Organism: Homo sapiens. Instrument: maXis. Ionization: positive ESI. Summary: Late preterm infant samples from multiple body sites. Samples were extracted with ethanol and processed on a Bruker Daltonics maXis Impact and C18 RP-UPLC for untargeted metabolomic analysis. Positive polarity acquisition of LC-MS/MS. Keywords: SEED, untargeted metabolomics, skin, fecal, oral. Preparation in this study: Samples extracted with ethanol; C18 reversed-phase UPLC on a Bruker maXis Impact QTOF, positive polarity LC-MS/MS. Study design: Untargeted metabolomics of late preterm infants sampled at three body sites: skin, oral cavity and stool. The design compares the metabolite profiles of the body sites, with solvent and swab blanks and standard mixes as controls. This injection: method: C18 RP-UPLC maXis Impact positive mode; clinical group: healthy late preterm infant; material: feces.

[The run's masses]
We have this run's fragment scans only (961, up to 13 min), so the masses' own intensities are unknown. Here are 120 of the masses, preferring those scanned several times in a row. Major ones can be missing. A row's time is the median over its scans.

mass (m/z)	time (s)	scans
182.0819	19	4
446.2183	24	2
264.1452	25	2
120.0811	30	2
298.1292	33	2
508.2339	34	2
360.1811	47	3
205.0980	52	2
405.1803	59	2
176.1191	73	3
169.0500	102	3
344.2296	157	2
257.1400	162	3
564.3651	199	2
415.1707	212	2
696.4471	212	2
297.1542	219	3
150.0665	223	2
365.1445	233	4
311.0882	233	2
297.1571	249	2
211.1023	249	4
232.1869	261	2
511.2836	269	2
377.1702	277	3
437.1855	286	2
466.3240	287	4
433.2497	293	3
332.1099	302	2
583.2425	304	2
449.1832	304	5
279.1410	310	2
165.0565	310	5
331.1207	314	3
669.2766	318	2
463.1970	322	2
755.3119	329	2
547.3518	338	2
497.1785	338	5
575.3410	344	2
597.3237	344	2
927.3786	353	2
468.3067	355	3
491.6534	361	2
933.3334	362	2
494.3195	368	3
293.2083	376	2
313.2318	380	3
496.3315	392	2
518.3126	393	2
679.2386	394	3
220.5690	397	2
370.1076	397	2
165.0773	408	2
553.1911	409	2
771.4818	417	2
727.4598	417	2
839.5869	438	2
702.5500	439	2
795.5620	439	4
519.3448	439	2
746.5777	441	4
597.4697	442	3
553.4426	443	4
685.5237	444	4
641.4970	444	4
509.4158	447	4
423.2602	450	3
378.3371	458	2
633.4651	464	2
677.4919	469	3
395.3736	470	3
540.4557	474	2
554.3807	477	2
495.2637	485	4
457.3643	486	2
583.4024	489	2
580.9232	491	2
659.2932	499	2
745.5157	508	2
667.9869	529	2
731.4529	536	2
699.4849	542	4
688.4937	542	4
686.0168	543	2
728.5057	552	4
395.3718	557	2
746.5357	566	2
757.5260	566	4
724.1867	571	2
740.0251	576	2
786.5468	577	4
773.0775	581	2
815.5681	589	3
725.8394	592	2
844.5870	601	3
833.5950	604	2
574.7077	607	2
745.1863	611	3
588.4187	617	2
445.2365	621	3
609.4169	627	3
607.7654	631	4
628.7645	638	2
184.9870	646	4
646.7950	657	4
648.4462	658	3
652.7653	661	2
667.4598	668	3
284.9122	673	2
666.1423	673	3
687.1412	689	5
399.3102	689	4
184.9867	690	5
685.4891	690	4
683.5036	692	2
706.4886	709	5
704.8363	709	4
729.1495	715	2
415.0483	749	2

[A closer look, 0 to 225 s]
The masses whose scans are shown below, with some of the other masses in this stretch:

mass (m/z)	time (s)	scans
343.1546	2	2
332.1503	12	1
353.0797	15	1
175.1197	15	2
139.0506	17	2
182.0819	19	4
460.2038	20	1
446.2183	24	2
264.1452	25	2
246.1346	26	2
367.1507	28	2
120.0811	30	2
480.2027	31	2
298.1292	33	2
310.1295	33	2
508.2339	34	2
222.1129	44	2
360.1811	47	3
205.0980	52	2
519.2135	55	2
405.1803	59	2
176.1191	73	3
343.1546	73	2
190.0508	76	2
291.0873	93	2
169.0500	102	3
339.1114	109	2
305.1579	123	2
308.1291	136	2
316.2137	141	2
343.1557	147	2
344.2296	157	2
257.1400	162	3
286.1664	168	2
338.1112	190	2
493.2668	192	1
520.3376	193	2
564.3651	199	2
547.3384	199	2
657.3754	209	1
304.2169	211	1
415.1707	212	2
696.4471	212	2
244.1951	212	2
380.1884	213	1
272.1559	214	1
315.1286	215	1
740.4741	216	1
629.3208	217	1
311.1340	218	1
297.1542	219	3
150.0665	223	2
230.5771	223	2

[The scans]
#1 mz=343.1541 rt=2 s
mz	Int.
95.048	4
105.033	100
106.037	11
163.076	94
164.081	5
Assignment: Tentatively Di(propylene glycol) dibenzoate, CC(COCC(C)OC(=O)c1ccccc1)OC(=O)c1ccccc1 (C20H22O5, [M+H]+). Estimated probability 0.61.
Assigned peaks: 105.033 = C7H5O+ | 163.076 = C10H11O2+ (C10H12O3 lost)
Ranked candidates for C20H22O5 [M+H]+: 0.61 Di(propylene glycol) dibenzoate, CC(COCC(C)OC(=O)c1ccccc1)OC(=O)c1ccccc1 | 0.11 2-(2-benzoyloxypropoxy)propyl benzoate, CC(COC(=O)c1ccccc1)OCC(C)OC(=O)c1ccccc1 | 0.10 3-(3-benzoyloxypropoxy)propyl benzoate, O=C(OCCCOCCCOC(=O)c1ccccc1)c1ccccc1 | 0.09 2-(1-benzoyloxypropan-2-yloxy)propyl benzoate, CC(COC(=O)c1ccccc1)OC(C)COC(=O)c1ccccc1 | 0.09 other

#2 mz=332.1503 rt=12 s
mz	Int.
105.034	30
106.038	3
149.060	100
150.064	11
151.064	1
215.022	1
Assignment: C18H18O5, seen as [M+NH4]+; assigned to Diethylene glycol dibenzoate, O=C(OCCOCCOC(=O)c1ccccc1)c1ccccc1. Estimated probability 0.97. Likely class: Benzene and substituted derivatives.
Assigned peaks: 105.034 = C7H5O+ benzoyl | 149.060 = C9H9O2+ (piece *CCOC(=O)c1ccccc1)
Ranked candidates for C18H18O5 [M+NH4]+: 0.97 Diethylene glycol dibenzoate, O=C(OCCOCCOC(=O)c1ccccc1)c1ccccc1 | 0.03 other

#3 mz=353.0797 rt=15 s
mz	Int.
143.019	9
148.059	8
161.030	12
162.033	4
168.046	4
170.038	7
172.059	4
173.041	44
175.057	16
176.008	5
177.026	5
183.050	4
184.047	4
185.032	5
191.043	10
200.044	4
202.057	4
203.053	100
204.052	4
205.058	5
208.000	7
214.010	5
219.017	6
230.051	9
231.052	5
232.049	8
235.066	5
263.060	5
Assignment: Appears at about the same time as scan 2, and the two masses fit one molecule, C18H18O5, as [M+NH4]+ there and [M+K]+ here. From this scan alone: Ion formula probably C15H23NaO2PS2+. This scan alone may not settle the call.

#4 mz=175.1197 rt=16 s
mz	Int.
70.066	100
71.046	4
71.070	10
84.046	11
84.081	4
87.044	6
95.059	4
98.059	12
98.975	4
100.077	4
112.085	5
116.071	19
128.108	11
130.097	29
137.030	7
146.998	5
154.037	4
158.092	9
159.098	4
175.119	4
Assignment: [M+H]+ of C6H14N4O2, probably Arginine, NC(N)=NCCCC(N)C(=O)O. Estimated probability 0.82.
Assigned peaks: 70.066 = C4H8N+ (C2H7N3O2 lost) | 84.046 = C4H6NO+ (C2H9N3O lost) | 87.044 = C4H7O2+ (C2H8N4 lost) | 98.059 = C5H8NO+ (CH7N3O lost) | 116.071 = C5H10NO2+ (piece *CCCC(N)C(=O)O) | 130.097 = C5H12N3O+ (CH3NO lost) | 158.092 = C6H12N3O2+ (NH3 lost) | 175.119 = precursor
Ranked candidates for C6H14N4O2 [M+H]+: 0.82 Arginine, NC(N)=NCCCC(N)C(=O)O | 0.18 other

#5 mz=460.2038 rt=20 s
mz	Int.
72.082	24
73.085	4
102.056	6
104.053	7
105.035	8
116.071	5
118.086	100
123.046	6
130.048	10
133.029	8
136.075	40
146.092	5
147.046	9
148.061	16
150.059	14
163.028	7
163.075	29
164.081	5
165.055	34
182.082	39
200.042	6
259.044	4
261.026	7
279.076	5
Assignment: Ion formula probably C17H34NO13+. This scan alone may not settle the call. Estimated probability 0.77.
Assigned peaks: 133.029 = C8H5O2+ | 163.075 = C10H11O2+ | 165.055 = C9H9O3+ | 182.082 = C9H12NO3+

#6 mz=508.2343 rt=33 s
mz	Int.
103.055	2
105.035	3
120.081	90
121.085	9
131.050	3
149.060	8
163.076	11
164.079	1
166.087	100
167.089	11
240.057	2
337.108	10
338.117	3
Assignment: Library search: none. No formula scored well.

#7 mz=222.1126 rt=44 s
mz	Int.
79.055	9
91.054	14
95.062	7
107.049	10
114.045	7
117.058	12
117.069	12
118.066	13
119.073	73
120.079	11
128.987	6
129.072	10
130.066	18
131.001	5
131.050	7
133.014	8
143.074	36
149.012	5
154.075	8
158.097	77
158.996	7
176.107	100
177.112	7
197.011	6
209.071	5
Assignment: Tentatively 2-(2-oxopropylamino)-3-phenylpropanoic acid, CC(=O)CNC(Cc1ccccc1)C(=O)O (C12H15NO3, [M+H]+). Estimated probability 0.62. Likely class: Carboxylic acids and derivatives.
Assigned peaks: 79.055 = C6H7+ (C6H9NO3 lost) | 91.054 = C7H7+ (C5H9NO3 lost) | 107.049 = C7H7O+ (C5H9NO2 lost) | 117.069 = C9H9+ (C3H7NO3 lost) | 118.066 = C8H8N+ (C4H8O3 lost) | 130.066 = C9H8N+ (C3H8O3 lost) | 131.050 = C9H7O+ (C3H9NO2 lost) | 158.097 = C11H12N+ (CH2O2 + H2O lost) | 176.107 = C11H14NO+ (CH2O2 lost)
Ranked candidates for C12H15NO3 [M+H]+: 0.62 2-(2-oxopropylamino)-3-phenylpropanoic acid, CC(=O)CNC(Cc1ccccc1)C(=O)O | 0.38 other

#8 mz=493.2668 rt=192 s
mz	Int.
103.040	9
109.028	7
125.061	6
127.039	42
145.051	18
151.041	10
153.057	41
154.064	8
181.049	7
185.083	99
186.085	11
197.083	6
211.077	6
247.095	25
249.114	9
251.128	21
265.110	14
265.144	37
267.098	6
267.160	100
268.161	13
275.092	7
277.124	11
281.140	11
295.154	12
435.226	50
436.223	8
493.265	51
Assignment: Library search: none. No formula scored well. By mass alone: 125.061 C7H9O2+.

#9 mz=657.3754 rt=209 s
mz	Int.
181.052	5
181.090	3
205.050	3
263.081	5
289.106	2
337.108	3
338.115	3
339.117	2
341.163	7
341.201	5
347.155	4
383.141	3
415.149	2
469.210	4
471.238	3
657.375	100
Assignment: Ion formula probably C28H58NaO15+. This ion alone may not settle the call.

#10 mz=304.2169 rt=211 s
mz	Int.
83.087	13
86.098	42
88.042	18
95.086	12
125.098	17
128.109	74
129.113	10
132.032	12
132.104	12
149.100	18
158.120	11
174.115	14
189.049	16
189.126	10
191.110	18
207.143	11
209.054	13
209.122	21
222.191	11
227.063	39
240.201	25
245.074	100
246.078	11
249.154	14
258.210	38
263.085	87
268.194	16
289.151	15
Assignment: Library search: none. No formula scored well. Neutral losses: 2 H2O to 268.194, CH2O2 to 258.210, CH2O2 + H2O to 240.201. By mass alone: 95.086 C7H11+, 86.098 C5H12N+.

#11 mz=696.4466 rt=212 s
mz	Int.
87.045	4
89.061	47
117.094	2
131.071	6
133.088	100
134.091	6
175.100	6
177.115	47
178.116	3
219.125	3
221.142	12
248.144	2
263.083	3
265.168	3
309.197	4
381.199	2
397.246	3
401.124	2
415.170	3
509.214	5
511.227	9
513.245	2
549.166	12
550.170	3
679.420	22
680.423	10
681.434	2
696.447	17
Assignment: Ion formula probably C30H66NO16+. This scan alone may not settle the call. Estimated probability 0.61.
Assigned peaks: 87.045 = C4H7O2+ | 89.061 = C4H9O2+ | 131.071 = C6H11O3+ | 511.227 = C18H39O16+ (C12H27N lost) | 696.447 = precursor

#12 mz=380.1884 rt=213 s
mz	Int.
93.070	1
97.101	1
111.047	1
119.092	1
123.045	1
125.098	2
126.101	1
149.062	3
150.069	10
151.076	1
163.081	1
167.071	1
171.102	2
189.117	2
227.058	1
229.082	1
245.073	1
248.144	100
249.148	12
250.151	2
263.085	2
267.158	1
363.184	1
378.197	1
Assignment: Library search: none. Tentative formulas, best first: C20H27FNO5+, score 0.72. Neutral losses: C5H8O4 to 248.144.

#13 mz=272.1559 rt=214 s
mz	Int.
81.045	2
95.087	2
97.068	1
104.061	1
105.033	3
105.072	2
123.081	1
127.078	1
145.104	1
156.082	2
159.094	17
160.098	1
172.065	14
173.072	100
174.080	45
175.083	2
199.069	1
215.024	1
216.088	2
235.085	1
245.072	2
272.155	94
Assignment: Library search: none. No formula scored well.

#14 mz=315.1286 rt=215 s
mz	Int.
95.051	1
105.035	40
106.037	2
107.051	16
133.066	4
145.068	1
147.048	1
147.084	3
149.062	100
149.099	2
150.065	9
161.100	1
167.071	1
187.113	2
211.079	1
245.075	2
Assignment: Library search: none. Tentative formulas, best first: C16H19N4OS+, score 0.70. Top candidate: [M+H]+ of C16H18N4OS.

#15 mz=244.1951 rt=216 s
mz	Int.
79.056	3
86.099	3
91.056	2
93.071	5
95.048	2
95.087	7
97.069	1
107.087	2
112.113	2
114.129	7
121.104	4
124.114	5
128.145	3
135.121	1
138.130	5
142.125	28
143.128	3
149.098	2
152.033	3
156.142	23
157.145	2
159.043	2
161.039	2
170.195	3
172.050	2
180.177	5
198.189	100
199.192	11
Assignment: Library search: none. No formula scored well. Neutral losses: CH2O2 to 198.189.

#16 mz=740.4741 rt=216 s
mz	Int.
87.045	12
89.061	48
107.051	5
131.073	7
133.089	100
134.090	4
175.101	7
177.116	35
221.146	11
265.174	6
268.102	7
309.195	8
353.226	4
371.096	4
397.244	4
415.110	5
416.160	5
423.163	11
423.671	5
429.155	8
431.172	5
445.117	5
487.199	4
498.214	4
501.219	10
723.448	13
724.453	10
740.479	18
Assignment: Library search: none. No formula scored well. Neutral losses: NH3 to 723.448. By mass alone: 89.061 C4H9O2+, 87.045 C4H7O2+.

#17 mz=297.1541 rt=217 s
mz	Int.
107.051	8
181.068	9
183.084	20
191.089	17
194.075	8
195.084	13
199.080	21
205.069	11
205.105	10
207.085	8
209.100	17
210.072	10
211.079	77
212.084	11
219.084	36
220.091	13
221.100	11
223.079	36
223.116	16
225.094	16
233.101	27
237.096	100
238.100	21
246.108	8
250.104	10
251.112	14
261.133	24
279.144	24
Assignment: Likely metal adduct ion. Estimated probability 0.77.

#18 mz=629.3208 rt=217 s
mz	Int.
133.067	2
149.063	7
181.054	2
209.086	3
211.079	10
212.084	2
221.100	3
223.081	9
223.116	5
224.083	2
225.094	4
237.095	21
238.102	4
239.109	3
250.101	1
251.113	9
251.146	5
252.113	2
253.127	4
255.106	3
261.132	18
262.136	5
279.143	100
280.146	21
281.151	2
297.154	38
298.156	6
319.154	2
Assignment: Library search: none. Tentative formulas, best first: C28H53O13S+, score 0.17.

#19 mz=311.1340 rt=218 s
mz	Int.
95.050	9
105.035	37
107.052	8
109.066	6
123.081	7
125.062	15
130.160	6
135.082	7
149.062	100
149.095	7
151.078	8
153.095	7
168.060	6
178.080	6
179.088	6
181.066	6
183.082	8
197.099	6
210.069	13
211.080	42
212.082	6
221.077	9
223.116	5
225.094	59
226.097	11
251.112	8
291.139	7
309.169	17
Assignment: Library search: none. No formula scored well. By mass alone: 109.066 C7H9O+.

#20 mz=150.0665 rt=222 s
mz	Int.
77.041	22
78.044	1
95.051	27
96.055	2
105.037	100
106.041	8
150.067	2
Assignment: C7H8N3O+; most likely C7H7N3O as [M+H]+. No structure assigned. Some main peaks are unassigned, so the spectrum may be mixed.

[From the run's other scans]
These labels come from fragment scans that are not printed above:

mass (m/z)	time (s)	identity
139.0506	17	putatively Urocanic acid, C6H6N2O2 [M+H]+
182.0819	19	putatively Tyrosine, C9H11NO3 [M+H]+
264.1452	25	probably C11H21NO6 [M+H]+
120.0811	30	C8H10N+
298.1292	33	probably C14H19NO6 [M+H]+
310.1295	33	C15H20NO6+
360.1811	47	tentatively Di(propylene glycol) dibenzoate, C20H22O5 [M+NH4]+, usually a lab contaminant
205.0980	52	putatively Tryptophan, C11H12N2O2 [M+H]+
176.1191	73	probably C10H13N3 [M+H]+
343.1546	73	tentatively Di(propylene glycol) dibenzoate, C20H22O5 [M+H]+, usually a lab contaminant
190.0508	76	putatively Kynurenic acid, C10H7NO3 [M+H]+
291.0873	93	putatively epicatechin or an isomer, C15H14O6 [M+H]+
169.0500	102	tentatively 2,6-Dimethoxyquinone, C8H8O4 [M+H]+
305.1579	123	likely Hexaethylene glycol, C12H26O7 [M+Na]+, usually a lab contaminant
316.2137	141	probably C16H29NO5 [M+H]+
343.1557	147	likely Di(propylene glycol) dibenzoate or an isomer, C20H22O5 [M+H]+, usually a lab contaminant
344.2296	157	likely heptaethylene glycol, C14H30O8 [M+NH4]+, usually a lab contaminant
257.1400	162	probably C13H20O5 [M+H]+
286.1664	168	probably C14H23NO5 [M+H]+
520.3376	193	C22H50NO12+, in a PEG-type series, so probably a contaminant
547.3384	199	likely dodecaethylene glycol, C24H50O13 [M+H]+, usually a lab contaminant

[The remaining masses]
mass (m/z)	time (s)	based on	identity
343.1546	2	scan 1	tentatively Di(propylene glycol) dibenzoate, C20H22O5 [M+H]+, usually a lab contaminant
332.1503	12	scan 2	Diethylene glycol dibenzoate, C18H18O5 [M+NH4]+, usually a lab contaminant
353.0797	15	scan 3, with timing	tentatively C15H23NaO2PS2+, though it may just be [M+K]+ of the molecule that gives 332.1503 (Diethylene glycol dibenzoate), usually a lab contaminant
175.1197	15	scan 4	likely Arginine, C6H14N4O2 [M+H]+
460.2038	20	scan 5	tentatively C17H34NO13+
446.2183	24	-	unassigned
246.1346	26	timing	probably [M+H-H2O]+ of the molecule that gives 264.1452 (C11H21NO6)
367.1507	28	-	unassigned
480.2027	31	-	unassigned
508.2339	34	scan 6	unassigned
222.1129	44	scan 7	tentatively 2-(2-oxopropylamino)-3-phenylpropanoic acid, C12H15NO3 [M+H]+
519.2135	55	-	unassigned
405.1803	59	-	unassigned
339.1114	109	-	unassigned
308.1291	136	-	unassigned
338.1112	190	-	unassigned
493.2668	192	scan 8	unassigned
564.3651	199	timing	probably [M+NH4]+ of the molecule that gives 547.3384 (likely dodecaethylene glycol), usually a lab contaminant
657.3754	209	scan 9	tentatively C28H58NaO15+
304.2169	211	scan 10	unassigned
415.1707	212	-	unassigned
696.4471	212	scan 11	tentatively C30H66NO16+, in a PEG-type series, so probably a contaminant
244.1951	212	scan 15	unassigned
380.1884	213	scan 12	unassigned
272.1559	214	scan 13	unassigned
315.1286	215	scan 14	unassigned
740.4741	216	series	probably a PEG-type polymer or detergent, one of a series with steps of C2H4O
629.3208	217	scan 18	unassigned
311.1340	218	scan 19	unassigned
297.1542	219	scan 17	probably a metal adduct ion
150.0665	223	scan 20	probably C7H7N3O [M+H]+ (the spectrum may be mixed)
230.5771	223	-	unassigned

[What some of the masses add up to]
- At 25 s, 2 masses probably come from one molecule, C11H21NO6: 264.1452 [M+H]+ and 246.1346 [M+H-H2O]+.
- At 199 s, 2 masses probably come from one molecule, likely dodecaethylene glycol (C24H50O13), usually a lab contaminant: 547.3384 [M+H]+ and 564.3651 [M+NH4]+.